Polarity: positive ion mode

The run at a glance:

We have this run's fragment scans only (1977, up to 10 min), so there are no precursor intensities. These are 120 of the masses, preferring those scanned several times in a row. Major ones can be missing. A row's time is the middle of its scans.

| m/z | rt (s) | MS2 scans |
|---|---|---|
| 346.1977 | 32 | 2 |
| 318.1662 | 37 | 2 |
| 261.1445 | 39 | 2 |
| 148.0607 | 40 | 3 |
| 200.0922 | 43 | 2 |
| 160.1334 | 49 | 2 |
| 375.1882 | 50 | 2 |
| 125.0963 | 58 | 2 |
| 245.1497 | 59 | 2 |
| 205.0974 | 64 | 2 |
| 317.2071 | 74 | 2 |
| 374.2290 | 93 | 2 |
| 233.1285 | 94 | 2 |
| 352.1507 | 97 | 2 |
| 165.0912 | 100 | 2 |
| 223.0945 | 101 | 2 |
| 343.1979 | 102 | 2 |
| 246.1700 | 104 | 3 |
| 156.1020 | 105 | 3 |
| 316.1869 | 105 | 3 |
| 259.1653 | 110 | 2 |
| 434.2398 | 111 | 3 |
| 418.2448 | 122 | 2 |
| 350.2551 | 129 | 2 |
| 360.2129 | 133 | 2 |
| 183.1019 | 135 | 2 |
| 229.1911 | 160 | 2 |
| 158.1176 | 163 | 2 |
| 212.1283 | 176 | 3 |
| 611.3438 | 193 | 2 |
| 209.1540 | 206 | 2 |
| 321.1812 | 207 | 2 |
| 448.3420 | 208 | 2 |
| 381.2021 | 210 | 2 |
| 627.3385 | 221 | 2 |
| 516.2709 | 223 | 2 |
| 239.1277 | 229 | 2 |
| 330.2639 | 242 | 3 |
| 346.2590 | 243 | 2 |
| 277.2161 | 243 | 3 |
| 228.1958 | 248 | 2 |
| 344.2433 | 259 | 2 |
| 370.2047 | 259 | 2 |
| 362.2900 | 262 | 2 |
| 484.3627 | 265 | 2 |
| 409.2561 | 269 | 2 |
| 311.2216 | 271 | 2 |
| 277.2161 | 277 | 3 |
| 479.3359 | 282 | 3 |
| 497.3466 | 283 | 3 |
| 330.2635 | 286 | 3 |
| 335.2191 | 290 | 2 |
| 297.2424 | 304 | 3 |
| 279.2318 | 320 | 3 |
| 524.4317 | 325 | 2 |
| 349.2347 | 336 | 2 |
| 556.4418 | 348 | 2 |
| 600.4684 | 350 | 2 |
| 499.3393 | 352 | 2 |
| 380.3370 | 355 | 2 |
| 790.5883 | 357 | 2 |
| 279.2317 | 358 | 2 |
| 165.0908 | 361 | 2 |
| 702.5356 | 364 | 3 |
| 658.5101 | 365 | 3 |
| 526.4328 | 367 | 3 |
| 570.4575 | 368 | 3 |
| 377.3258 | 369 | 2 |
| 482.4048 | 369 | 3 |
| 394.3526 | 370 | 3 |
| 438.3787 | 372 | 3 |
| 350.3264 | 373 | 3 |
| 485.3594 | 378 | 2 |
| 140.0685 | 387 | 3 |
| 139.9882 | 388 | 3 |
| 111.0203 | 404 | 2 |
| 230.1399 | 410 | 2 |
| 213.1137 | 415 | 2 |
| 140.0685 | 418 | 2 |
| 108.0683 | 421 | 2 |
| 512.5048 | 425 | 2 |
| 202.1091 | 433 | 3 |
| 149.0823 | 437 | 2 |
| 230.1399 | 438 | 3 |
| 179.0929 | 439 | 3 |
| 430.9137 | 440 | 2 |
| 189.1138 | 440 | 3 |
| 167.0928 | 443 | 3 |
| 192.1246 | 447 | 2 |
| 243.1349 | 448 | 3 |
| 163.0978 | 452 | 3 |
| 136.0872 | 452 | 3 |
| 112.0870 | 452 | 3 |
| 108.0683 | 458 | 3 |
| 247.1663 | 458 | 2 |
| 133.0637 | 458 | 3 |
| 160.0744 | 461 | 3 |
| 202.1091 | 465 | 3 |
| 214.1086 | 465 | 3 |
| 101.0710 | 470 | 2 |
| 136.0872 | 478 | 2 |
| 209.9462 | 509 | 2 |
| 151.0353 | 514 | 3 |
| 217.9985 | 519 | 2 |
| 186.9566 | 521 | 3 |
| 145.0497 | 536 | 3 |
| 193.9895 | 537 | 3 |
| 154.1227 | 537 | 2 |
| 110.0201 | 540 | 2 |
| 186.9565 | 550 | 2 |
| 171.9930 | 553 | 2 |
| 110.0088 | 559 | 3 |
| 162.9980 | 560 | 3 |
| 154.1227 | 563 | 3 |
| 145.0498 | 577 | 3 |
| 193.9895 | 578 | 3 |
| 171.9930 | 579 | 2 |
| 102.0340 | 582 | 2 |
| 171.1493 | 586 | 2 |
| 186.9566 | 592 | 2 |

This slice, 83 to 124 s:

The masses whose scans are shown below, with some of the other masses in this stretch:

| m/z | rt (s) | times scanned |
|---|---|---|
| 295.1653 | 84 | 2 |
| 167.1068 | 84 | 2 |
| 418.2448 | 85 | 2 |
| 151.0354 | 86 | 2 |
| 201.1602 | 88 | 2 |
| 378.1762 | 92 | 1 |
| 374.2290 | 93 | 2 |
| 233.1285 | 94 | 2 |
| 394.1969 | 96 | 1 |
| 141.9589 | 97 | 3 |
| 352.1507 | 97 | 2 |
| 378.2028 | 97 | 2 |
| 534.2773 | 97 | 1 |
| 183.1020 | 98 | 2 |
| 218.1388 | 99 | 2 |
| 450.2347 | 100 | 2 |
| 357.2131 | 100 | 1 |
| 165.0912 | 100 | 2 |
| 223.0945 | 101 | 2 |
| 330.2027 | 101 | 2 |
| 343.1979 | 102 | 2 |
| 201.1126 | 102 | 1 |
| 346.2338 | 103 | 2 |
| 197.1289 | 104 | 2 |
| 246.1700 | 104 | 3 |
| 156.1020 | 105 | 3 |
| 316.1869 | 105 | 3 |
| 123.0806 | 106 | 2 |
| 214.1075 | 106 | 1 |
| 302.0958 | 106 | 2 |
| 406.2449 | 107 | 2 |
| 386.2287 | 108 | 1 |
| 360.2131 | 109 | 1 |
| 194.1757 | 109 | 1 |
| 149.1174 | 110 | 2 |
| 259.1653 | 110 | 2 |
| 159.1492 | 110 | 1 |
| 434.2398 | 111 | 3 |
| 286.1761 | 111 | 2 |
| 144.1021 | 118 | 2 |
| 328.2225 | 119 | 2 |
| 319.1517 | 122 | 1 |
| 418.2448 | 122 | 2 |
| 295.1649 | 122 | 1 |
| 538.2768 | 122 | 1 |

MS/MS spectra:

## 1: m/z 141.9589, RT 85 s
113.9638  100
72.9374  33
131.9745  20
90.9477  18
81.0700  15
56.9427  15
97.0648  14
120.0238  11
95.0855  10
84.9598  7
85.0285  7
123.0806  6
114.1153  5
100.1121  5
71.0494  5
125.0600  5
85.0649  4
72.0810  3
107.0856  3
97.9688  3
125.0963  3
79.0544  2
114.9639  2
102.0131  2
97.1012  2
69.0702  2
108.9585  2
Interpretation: Reads as inorganic or metal-containing ion.

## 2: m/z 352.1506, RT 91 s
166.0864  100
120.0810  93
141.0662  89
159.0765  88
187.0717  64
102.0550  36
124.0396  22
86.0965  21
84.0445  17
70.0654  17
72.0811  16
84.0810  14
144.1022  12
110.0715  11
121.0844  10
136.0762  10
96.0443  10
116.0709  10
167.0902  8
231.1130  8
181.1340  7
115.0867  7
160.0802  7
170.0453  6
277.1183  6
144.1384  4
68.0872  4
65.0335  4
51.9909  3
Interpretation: Tentatively Gly-Glu-Phe, NCC(=O)NC(CCC(=O)O)C(=O)NC(Cc1ccccc1)C(=O)O or a related isomer (C16H21N3O6, [M+H]+).
Peaks:
  70.0654 = C4H8N+
  72.0811 = C4H10N+
  84.0445 = C4H6NO+
  84.0810 = C5H10N+
  86.0965 = C5H12N+
  96.0443 = C5H6NO+
  102.0550 = C4H8NO2+
  110.0715 = C5H8N3+
  115.0867 = C5H11N2O+
  116.0709 = C5H10NO2+
  120.0810 = C8H10N+
  124.0396 = C6H6NO2+
  136.0762 = C8H10NO+
  141.0662 = C6H9N2O2+
  144.1022 = C7H14NO2+
  144.1384 = C8H18NO+
  159.0765 = C6H11N2O3+
  166.0864 = C9H12NO2+
  170.0453 = C7H8NO4+
  181.1340 = C10H17N2O+
  187.0717 = C7H11N2O4+
  231.1130 = C13H15N2O2+
  277.1183 = C14H17N2O4+ loss of C2H5NO2

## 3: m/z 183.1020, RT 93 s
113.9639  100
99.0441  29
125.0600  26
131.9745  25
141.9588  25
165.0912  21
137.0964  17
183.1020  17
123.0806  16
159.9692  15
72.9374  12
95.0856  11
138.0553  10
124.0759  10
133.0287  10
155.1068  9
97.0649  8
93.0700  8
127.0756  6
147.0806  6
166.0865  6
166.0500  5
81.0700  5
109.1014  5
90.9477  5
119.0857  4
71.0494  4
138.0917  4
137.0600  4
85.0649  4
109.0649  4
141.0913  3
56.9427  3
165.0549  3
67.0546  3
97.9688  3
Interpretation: Ion C10H15O3+, likely [M+H]+ of C10H14O3; structure open. Much of the strong signal is not assigned to this ion.

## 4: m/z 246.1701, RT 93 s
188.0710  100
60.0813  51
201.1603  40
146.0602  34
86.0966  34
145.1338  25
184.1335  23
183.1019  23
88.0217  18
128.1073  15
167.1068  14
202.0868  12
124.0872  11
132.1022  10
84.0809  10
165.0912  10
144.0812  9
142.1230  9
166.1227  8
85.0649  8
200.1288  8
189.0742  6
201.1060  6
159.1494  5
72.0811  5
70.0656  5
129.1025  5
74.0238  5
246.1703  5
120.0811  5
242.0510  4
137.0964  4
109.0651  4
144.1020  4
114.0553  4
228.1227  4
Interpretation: Ion formula C12H24NO4+; adduct and structure open. A better scan would help confirm this. Much of the strong signal is not assigned to this ion.

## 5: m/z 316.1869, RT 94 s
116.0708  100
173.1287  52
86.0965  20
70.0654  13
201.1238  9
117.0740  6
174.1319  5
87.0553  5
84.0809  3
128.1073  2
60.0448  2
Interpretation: Ion C14H26N3O5+, likely [M+H]+ of C14H25N3O5; structure open.
Peaks:
  70.0654 = C4H8N+
  86.0965 = C5H12N+
  87.0553 = C3H7N2O+
  116.0708 = C5H10NO2+
  173.1287 = C8H17N2O2+
  201.1238 = C9H17N2O3+
Chance of each structure for C14H25N3O5 [M+H]+:
  Ser-Ile-Pro, CCC(C)C(NC(=O)C(N)CO)C(=O)N1CCCC1C(=O)O 0.22
  Ser-Leu-Pro, CC(C)CC(NC(=O)C(N)CO)C(=O)N1CCCC1C(=O)O 0.17
  something else 0.61

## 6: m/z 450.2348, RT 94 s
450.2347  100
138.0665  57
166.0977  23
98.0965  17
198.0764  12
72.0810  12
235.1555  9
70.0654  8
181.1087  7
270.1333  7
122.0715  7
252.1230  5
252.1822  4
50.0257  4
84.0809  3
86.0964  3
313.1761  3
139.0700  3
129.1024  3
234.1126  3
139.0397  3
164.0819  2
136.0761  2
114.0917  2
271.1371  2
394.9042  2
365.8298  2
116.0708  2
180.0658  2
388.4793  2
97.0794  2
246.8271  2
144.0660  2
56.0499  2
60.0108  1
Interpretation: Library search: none. Ranked ion formulas (unconfirmed): C21H32N5O6+ 0.34. By mass alone: 166.0977 C8H12N3O+, 138.0665 C6H8N3O+, 122.0715 C6H8N3+, 98.0965 C6H12N+, 86.0964 C5H12N+, 84.0809 C5H10N+, 72.0810 C4H10N+, 70.0654 C4H8N+.

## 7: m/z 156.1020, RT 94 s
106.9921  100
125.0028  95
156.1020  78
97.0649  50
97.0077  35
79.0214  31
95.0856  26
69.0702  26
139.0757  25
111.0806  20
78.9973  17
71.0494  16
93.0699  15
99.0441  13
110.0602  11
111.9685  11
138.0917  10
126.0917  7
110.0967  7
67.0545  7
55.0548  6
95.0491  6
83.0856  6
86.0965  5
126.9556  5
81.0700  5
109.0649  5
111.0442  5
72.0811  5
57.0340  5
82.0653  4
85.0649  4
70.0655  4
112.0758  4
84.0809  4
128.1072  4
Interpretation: Ion C8H14NO2+, likely [M+H]+ of C8H13NO2; structure open.

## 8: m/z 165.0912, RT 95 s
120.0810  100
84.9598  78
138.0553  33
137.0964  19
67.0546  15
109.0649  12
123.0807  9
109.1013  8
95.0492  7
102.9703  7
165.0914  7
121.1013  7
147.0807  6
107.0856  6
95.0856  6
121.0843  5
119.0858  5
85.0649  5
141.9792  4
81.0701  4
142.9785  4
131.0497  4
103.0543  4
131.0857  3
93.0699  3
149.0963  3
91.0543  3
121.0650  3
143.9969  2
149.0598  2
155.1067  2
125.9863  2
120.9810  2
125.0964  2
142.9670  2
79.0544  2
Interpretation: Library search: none. Formula: undetermined. Losses from the precursor: CO to 137.0964. By mass alone: 137.0964 C9H13O+, 123.0807 C8H11O+, 121.1013 C9H13+, 120.0810 C8H10N+, 109.1013 C8H13+, 109.0649 C7H9O+, 107.0856 C8H11+, 95.0856 C7H11+, 95.0492 C6H7O+, 67.0546 C5H7+. Commonly read as 120.0810 (phenylalanine immonium), though other structures fit.

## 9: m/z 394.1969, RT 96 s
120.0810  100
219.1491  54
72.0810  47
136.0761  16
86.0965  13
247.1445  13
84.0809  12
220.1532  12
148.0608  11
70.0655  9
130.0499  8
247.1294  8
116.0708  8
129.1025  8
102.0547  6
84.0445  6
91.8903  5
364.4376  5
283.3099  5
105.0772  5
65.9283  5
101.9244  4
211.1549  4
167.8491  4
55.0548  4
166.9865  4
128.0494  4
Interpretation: Tentatively Val-Phe-Glu, CC(C)C(N)C(=O)NC(Cc1ccccc1)C(=O)NC(CCC(=O)O)C(=O)O or a related isomer (C19H27N3O6, [M+H]+).
Peaks:
  55.0548 = C4H7+
  70.0655 = C4H8N+
  72.0810 = C4H10N+
  84.0445 = C4H6NO+
  84.0809 = C5H10N+
  86.0965 = C5H12N+
  102.0547 = C4H8NO2+
  116.0708 = C5H10NO2+
  120.0810 = C8H10N+
  129.1025 = C6H13N2O+
  130.0499 = C5H8NO3+
  136.0761 = C8H10NO+
  148.0608 = C5H10NO4+
  219.1491 = C13H19N2O+
  247.1294 = C10H19N2O5+
  247.1445 = C14H19N2O2+

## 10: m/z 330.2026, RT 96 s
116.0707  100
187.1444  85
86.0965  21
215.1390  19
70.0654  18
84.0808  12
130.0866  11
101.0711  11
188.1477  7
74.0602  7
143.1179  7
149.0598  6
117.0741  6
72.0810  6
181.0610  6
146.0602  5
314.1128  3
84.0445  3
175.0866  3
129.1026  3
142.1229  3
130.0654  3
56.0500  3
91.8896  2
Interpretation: Ion C15H28N3O5+, likely [M+H]+ of C15H27N3O5; structure open.
Peaks:
  70.0654 = C4H8N+
  72.0810 = C4H10N+
  74.0602 = C3H8NO+
  84.0808 = C5H10N+
  86.0965 = C5H12N+
  101.0711 = C4H9N2O+
  116.0707 = C5H10NO2+
  130.0866 = C6H12NO2+
  143.1179 = C7H15N2O+
  146.0602 = C9H8NO+
  149.0598 = C9H9O2+
  181.0610 = C8H9N2O3+
  187.1444 = C9H19N2O2+
  215.1390 = C10H19N2O3+
Chance of each structure for C15H27N3O5 [M+H]+:
  Thr-Ile-Pro, CCC(C)C(NC(=O)C(N)C(C)O)C(=O)N1CCCC1C(=O)O 0.17
  Thr-Leu-Pro, CC(C)CC(NC(=O)C(N)C(C)O)C(=O)N1CCCC1C(=O)O 0.09
  something else 0.74

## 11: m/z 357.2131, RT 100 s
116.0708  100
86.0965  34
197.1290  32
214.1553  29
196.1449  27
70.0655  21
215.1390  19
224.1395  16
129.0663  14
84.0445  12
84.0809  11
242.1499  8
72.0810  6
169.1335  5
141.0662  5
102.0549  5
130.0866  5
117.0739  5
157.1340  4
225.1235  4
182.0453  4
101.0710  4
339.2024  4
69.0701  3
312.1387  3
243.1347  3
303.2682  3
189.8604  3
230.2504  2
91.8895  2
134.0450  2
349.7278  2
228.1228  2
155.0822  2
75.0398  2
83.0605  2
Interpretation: Ion C16H29N4O5+, likely [M+H]+ of C16H28N4O5; structure open.
Peaks:
  70.0655 = C4H8N+
  72.0810 = C4H10N+
  84.0445 = C4H6NO+
  84.0809 = C5H10N+
  86.0965 = C5H12N+
  102.0549 = C4H8NO2+
  116.0708 = C5H10NO2+
  129.0663 = C5H9N2O2+
  130.0866 = C6H12NO2+
  141.0662 = C6H9N2O2+
  157.1340 = C8H17N2O+
  169.1335 = C9H17N2O+
  196.1449 = C10H18N3O+
  197.1290 = C10H17N2O2+
  214.1553 = C10H20N3O2+
  215.1390 = C10H19N2O3+
  224.1395 = C11H18N3O2+
  225.1235 = C11H17N2O3+
  242.1499 = C11H20N3O3+
Chance of each structure for C16H28N4O5 [M+H]+:
  Gln-Leu-Pro, CC(C)CC(NC(=O)C(N)CCC(N)=O)C(=O)N1CCCC1C(=O)O 0.46
  Gln-Ile-Pro, CCC(C)C(NC(=O)C(N)CCC(N)=O)C(=O)N1CCCC1C(=O)O 0.12
  something else 0.42

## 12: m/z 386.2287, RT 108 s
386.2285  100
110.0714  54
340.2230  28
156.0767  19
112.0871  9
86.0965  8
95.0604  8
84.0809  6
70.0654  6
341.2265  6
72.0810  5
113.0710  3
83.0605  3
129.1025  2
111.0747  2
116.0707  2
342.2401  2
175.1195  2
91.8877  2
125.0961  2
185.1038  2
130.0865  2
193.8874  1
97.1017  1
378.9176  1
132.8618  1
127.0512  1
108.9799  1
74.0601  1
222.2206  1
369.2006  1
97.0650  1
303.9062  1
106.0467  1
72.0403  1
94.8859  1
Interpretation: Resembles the [M+H]+ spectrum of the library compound (CCCCCC(C)NC(Cc1cnc[nH]1)C(=O)O, m/z 254.1863); the precursor differs by +C5H8O4. 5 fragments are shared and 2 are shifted. Formula C18H31N3O6, [M+H]+. The scaffold is a hypothesis.
Peaks:
  83.0605 = C4H7N2+
  95.0604 = C5H7N2+
  110.0714 = C5H8N3+
  112.0871 = C5H10N3+
  156.0767 = C6H10N3O2+
  340.2230 = C17H30N3O4+ loss of CH2O2
  342.2401 = C17H32N3O4+ loss of CO2
  386.2285 = C18H32N3O6+ (precursor)

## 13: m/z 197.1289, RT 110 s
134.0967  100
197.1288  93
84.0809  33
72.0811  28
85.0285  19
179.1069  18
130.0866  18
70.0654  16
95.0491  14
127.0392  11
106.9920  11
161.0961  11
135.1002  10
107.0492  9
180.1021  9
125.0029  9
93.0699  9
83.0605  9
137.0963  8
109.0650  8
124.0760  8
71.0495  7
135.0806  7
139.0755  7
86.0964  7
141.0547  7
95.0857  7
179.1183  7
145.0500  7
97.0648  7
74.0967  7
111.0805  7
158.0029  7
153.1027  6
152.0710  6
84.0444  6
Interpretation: Best ion formula, uncertain: C10H17N2O2+.
Peaks:
  70.0654 = C4H8N+
  71.0495 = C4H7O+
  72.0811 = C4H10N+
  74.0967 = C4H12N+
  83.0605 = C4H7N2+
  84.0444 = C4H6NO+
  84.0809 = C5H10N+
  85.0285 = C4H5O2+
  86.0964 = C5H12N+
  93.0699 = C7H9+
  95.0491 = C6H7O+
  95.0857 = C7H11+
  97.0648 = C6H9O+
  107.0492 = C7H7O+ loss of C3H10N2O
  109.0650 = C7H9O+ loss of C3H8N2O
  111.0805 = C7H11O+ loss of C3H6N2O
  124.0760 = C7H10NO+ loss of C3H7NO
  130.0866 = C6H12NO2+ loss of C4H5N
  134.0967 = C9H12N+ loss of CH5NO2
  135.0806 = C9H11O+ loss of CH6N2O
  137.0963 = C9H13O+ loss of CH4N2O
  139.0755 = C8H11O2+ loss of C2H6N2
  152.0710 = C8H10NO2+ loss of C2H7N
  153.1027 = C8H13N2O+ loss of C2H4O
  179.1183 = C10H15N2O+ loss of H2O
  180.1021 = C10H14NO2+ loss of NH3
  197.1288 = C10H17N2O2+ (precursor)

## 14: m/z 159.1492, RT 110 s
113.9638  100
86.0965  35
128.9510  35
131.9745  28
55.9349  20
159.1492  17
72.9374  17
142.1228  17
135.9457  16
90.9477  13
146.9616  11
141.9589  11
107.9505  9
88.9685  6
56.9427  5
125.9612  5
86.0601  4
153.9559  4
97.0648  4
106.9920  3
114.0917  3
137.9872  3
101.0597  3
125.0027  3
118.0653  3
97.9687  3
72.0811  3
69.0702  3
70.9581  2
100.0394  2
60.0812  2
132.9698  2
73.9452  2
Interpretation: Ion formula C8H19N2O+; adduct and structure open. Much of the strong signal is not assigned to this ion.

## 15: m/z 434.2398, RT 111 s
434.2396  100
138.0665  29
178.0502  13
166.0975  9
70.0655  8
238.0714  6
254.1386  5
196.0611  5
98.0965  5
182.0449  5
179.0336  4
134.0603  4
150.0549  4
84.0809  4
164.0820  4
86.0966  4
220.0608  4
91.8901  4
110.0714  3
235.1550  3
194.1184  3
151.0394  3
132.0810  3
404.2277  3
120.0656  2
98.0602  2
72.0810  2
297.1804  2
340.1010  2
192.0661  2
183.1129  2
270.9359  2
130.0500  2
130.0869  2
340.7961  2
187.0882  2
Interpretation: Ion C21H32N5O5+, likely [M+H]+ of C21H31N5O5; structure open.
Peaks:
  70.0655 = C4H8N+
  72.0810 = C4H10N+
  84.0809 = C5H10N+
  86.0966 = C5H12N+
  98.0602 = C5H8NO+
  98.0965 = C6H12N+
  110.0714 = C5H8N3+
  120.0656 = C4H10NO3+
  130.0500 = C5H8NO3+
  130.0869 = C6H12NO2+
  132.0810 = C9H10N+
  134.0603 = C8H8NO+
  138.0665 = C6H8N3O+
  150.0549 = C8H8NO2+
  151.0394 = C8H7O3+
  164.0820 = C8H10N3O+
  166.0975 = C8H12N3O+
  178.0502 = C9H8NO3+
  179.0336 = C9H7O4+
  182.0449 = C8H8NO4+
  183.1129 = C9H15N2O2+
  192.0661 = C10H10NO3+
  194.1184 = C11H16NO2+
  220.0608 = C11H10NO4+
  238.0714 = C11H12NO5+
  254.1386 = C13H20NO4+
  297.1804 = C15H25N2O4+
  434.2396 = C21H32N5O5+ (precursor)
Chance of each structure for C21H31N5O5 [M+H]+:
  O=C1CC2(CCC(O)C2)C(O)C(=O)N1CCCCN1CCN(c2ncc(O)cn2)CC1 (in silico) 0.10
  O=C1CC2(CCCC2)C(O)C(=O)N1CCC(O)CN1CCN(c2ncc(O)cn2)CC1 (in silico) 0.09
  something else 0.81

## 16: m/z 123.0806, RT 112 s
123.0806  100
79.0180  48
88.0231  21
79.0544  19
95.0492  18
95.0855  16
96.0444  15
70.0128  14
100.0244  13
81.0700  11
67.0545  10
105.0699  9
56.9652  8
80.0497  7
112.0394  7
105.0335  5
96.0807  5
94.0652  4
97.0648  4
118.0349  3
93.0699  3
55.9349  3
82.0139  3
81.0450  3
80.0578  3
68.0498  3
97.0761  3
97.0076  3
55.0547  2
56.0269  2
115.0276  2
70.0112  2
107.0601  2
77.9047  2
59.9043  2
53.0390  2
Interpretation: Ion C8H11O+, likely [M+H]+ of C8H10O; structure open.
Peaks:
  55.0547 = C4H7+ loss of C4H4O
  67.0545 = C5H7+ loss of C3H4O
  79.0180 = C5H3O+ loss of C3H8
  79.0544 = C6H7+ loss of C2H4O
  81.0700 = C6H9+ loss of C2H2O
  93.0699 = C7H9+ loss of CH2O
  95.0492 = C6H7O+ loss of C2H4
  95.0855 = C7H11+ loss of CO
  97.0648 = C6H9O+ loss of C2H2
  105.0699 = C8H9+ loss of H2O
  123.0806 = C8H11O+ (precursor)
Chance of each structure for C8H10O [M+H]+:
  1-Phenylethanol, CC(O)c1ccccc1 0.12
  2-Phenylethanol, OCCc1ccccc1 0.05
  2-Methylbenzyl alcohol, Cc1ccccc1CO 0.05
  something else 0.78

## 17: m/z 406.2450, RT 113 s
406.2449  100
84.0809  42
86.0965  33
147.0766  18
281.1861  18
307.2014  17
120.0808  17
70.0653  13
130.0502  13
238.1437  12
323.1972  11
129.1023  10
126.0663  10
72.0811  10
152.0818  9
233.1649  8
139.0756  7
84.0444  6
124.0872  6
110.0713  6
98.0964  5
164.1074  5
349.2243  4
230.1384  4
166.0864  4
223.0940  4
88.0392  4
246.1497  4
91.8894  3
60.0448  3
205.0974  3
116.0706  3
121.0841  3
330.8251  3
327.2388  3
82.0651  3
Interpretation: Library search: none. Ranked ion formulas (unconfirmed): C20H32N5O4+ 0.59. The first would be C20H31N5O4 as [M+H]+. If C20H32N5O4+: peaks explained: 349.2243 C18H29N4O3+, 323.1972 C17H27N2O4+, 307.2014 C17H27N2O3+, 281.1861 C15H25N2O3+, 246.1497 C15H20NO2+, 238.1437 C13H20NO3+, 233.1649 C14H21N2O+, 230.1384 C11H20NO4+, 205.0974 C11H13N2O2+, 166.0864 C9H12NO2+, 164.1074 C10H14NO+, 152.0818 C7H10N3O+, 147.0766 C5H11N2O3+, 139.0756 C8H11O2+, 130.0502 C5H8NO3+, 129.1023 C6H13N2O+, 126.0663 C5H8N3O+, 124.0872 C6H10N3+, 120.0808 C8H10N+, 116.0706 C5H10NO2+, 110.0713 C5H8N3+, 98.0964 C6H12N+, 88.0392 C3H6NO2+, 86.0965 C5H12N+, 84.0809 C5H10N+, 84.0444 C4H6NO+, 82.0651 C5H8N+, 72.0811 C4H10N+, 70.0653 C4H8N+, 60.0448 C2H6NO+.

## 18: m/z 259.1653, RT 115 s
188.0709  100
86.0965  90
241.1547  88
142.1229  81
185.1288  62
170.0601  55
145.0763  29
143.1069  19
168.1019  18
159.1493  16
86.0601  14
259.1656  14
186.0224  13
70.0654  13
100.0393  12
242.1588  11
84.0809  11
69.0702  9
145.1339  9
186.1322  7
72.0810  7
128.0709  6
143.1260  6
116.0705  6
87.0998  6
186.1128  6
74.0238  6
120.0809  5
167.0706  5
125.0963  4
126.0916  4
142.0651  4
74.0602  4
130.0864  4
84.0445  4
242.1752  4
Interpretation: Best ion formula, uncertain: C12H23N2O4+.
Peaks:
  69.0702 = C5H9+
  70.0654 = C4H8N+
  72.0810 = C4H10N+
  74.0238 = C2H4NO2+
  74.0602 = C3H8NO+
  84.0809 = C5H10N+
  86.0601 = C4H8NO+
  86.0965 = C5H12N+
  100.0393 = C4H6NO2+
  116.0705 = C5H10NO2+
  120.0809 = C8H10N+
  125.0963 = C8H13O+
  126.0916 = C7H12NO+
  128.0709 = C6H10NO2+
  142.0651 = C10H8N+
  142.1229 = C8H16NO+
  143.1069 = C8H15O2+
  145.0763 = C9H9N2+
  145.1339 = C7H17N2O+
  159.1493 = C8H19N2O+
  167.0706 = C9H11O3+
  168.1019 = C9H14NO2+ loss of C3H9NO2
  185.1288 = C9H17N2O2+ loss of C3H6O2
  186.1128 = C9H16NO3+ loss of C3H7NO
  241.1547 = C12H21N2O3+ loss of H2O
  259.1656 = C12H23N2O4+ (precursor)

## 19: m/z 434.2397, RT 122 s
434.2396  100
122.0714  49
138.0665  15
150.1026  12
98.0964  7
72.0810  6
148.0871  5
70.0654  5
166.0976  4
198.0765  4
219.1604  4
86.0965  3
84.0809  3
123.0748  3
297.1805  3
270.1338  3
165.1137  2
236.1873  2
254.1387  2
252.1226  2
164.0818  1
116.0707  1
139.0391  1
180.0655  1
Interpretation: Best ion formula, uncertain: C21H32N5O5+. Class: Diazinanes.
Peaks:
  70.0654 = C4H8N+
  72.0810 = C4H10N+
  84.0809 = C5H10N+
  86.0965 = C5H12N+
  98.0964 = C6H12N+
  122.0714 = C6H8N3+
  138.0665 = C6H8N3O+
  148.0871 = C8H10N3+
  150.1026 = C8H12N3+
  165.1137 = C8H13N4+
  166.0976 = C8H12N3O+
  198.0765 = C9H12NO4+
  219.1604 = C12H19N4+
  236.1873 = C12H22N5+
  270.1338 = C13H20NO5+
  297.1805 = C15H25N2O4+
  434.2396 = C21H32N5O5+ (precursor)

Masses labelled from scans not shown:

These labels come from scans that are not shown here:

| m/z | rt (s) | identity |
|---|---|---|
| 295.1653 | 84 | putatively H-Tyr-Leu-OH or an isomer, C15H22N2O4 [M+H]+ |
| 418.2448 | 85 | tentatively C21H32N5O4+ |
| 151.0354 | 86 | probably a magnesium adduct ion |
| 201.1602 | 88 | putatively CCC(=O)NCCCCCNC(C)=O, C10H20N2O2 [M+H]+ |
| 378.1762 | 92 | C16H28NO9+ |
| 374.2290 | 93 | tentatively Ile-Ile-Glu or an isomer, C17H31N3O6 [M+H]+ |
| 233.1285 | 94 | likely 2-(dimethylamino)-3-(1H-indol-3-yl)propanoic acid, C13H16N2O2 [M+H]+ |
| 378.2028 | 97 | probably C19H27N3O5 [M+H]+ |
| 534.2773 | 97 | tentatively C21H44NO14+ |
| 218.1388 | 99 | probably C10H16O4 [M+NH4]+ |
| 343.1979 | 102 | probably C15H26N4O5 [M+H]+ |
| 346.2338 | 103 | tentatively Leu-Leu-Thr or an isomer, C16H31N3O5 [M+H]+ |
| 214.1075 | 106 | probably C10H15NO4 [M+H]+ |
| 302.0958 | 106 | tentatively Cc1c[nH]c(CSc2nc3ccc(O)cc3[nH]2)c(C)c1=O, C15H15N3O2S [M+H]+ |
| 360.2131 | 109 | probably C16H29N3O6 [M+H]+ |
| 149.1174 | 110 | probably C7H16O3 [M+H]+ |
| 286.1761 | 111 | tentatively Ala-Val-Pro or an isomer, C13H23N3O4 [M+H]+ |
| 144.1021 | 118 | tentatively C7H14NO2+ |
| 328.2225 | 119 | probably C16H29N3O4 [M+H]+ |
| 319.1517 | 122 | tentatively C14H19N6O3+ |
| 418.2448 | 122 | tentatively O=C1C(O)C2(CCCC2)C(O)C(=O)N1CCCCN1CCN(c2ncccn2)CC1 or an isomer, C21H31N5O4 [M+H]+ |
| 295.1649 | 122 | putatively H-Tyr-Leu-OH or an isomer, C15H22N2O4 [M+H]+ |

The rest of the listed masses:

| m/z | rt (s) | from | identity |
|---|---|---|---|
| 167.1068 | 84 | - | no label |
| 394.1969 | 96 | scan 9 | tentatively Val-Phe-Glu or an isomer, C19H27N3O6 [M+H]+ |
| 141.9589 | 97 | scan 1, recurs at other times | probably an inorganic or metal-containing ion (perhaps background, or a peak's tail) |
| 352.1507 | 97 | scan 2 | tentatively Gly-Glu-Phe or an isomer, C16H21N3O6 [M+H]+ |
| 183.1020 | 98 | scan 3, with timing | probably [M+H-H2O]+ of the molecule that gives 218.1388 (C10H16O4) |
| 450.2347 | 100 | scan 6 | no label |
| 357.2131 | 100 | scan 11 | probably C16H28N4O5 [M+H]+ |
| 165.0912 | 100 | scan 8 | no label |
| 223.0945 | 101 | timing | probably [M+Na]+ of the molecule that gives 218.1388 (C10H16O4) |
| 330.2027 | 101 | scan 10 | probably C15H27N3O5 [M+H]+ |
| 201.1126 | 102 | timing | probably [M+H]+ of the molecule that gives 218.1388 (C10H16O4) |
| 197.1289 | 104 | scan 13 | tentatively C10H17N2O2+ |
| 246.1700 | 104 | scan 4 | probably C12H24NO4+ (the spectrum may be mixed) |
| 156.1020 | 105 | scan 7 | probably C8H13NO2 [M+H]+ |
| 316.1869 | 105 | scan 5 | probably C14H25N3O5 [M+H]+ |
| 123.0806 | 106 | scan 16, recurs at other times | probably C8H10O [M+H]+ (perhaps background, or a peak's tail) |
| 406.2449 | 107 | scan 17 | no label |
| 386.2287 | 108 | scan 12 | probably C18H31N3O6 [M+H]+ |
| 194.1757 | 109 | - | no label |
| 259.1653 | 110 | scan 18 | tentatively C12H23N2O4+ |
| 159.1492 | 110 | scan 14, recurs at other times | probably C8H19N2O+ (the spectrum may be mixed) (perhaps background, or a peak's tail) |
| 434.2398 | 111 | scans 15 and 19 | probably C21H31N5O5 [M+H]+ |
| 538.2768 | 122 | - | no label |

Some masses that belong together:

- At 99 s, 4 masses probably come from one molecule, C10H16O4: 218.1388 [M+NH4]+, 201.1126 [M+H]+, 223.0945 [M+Na]+ and 183.1020 [M+H-H2O]+.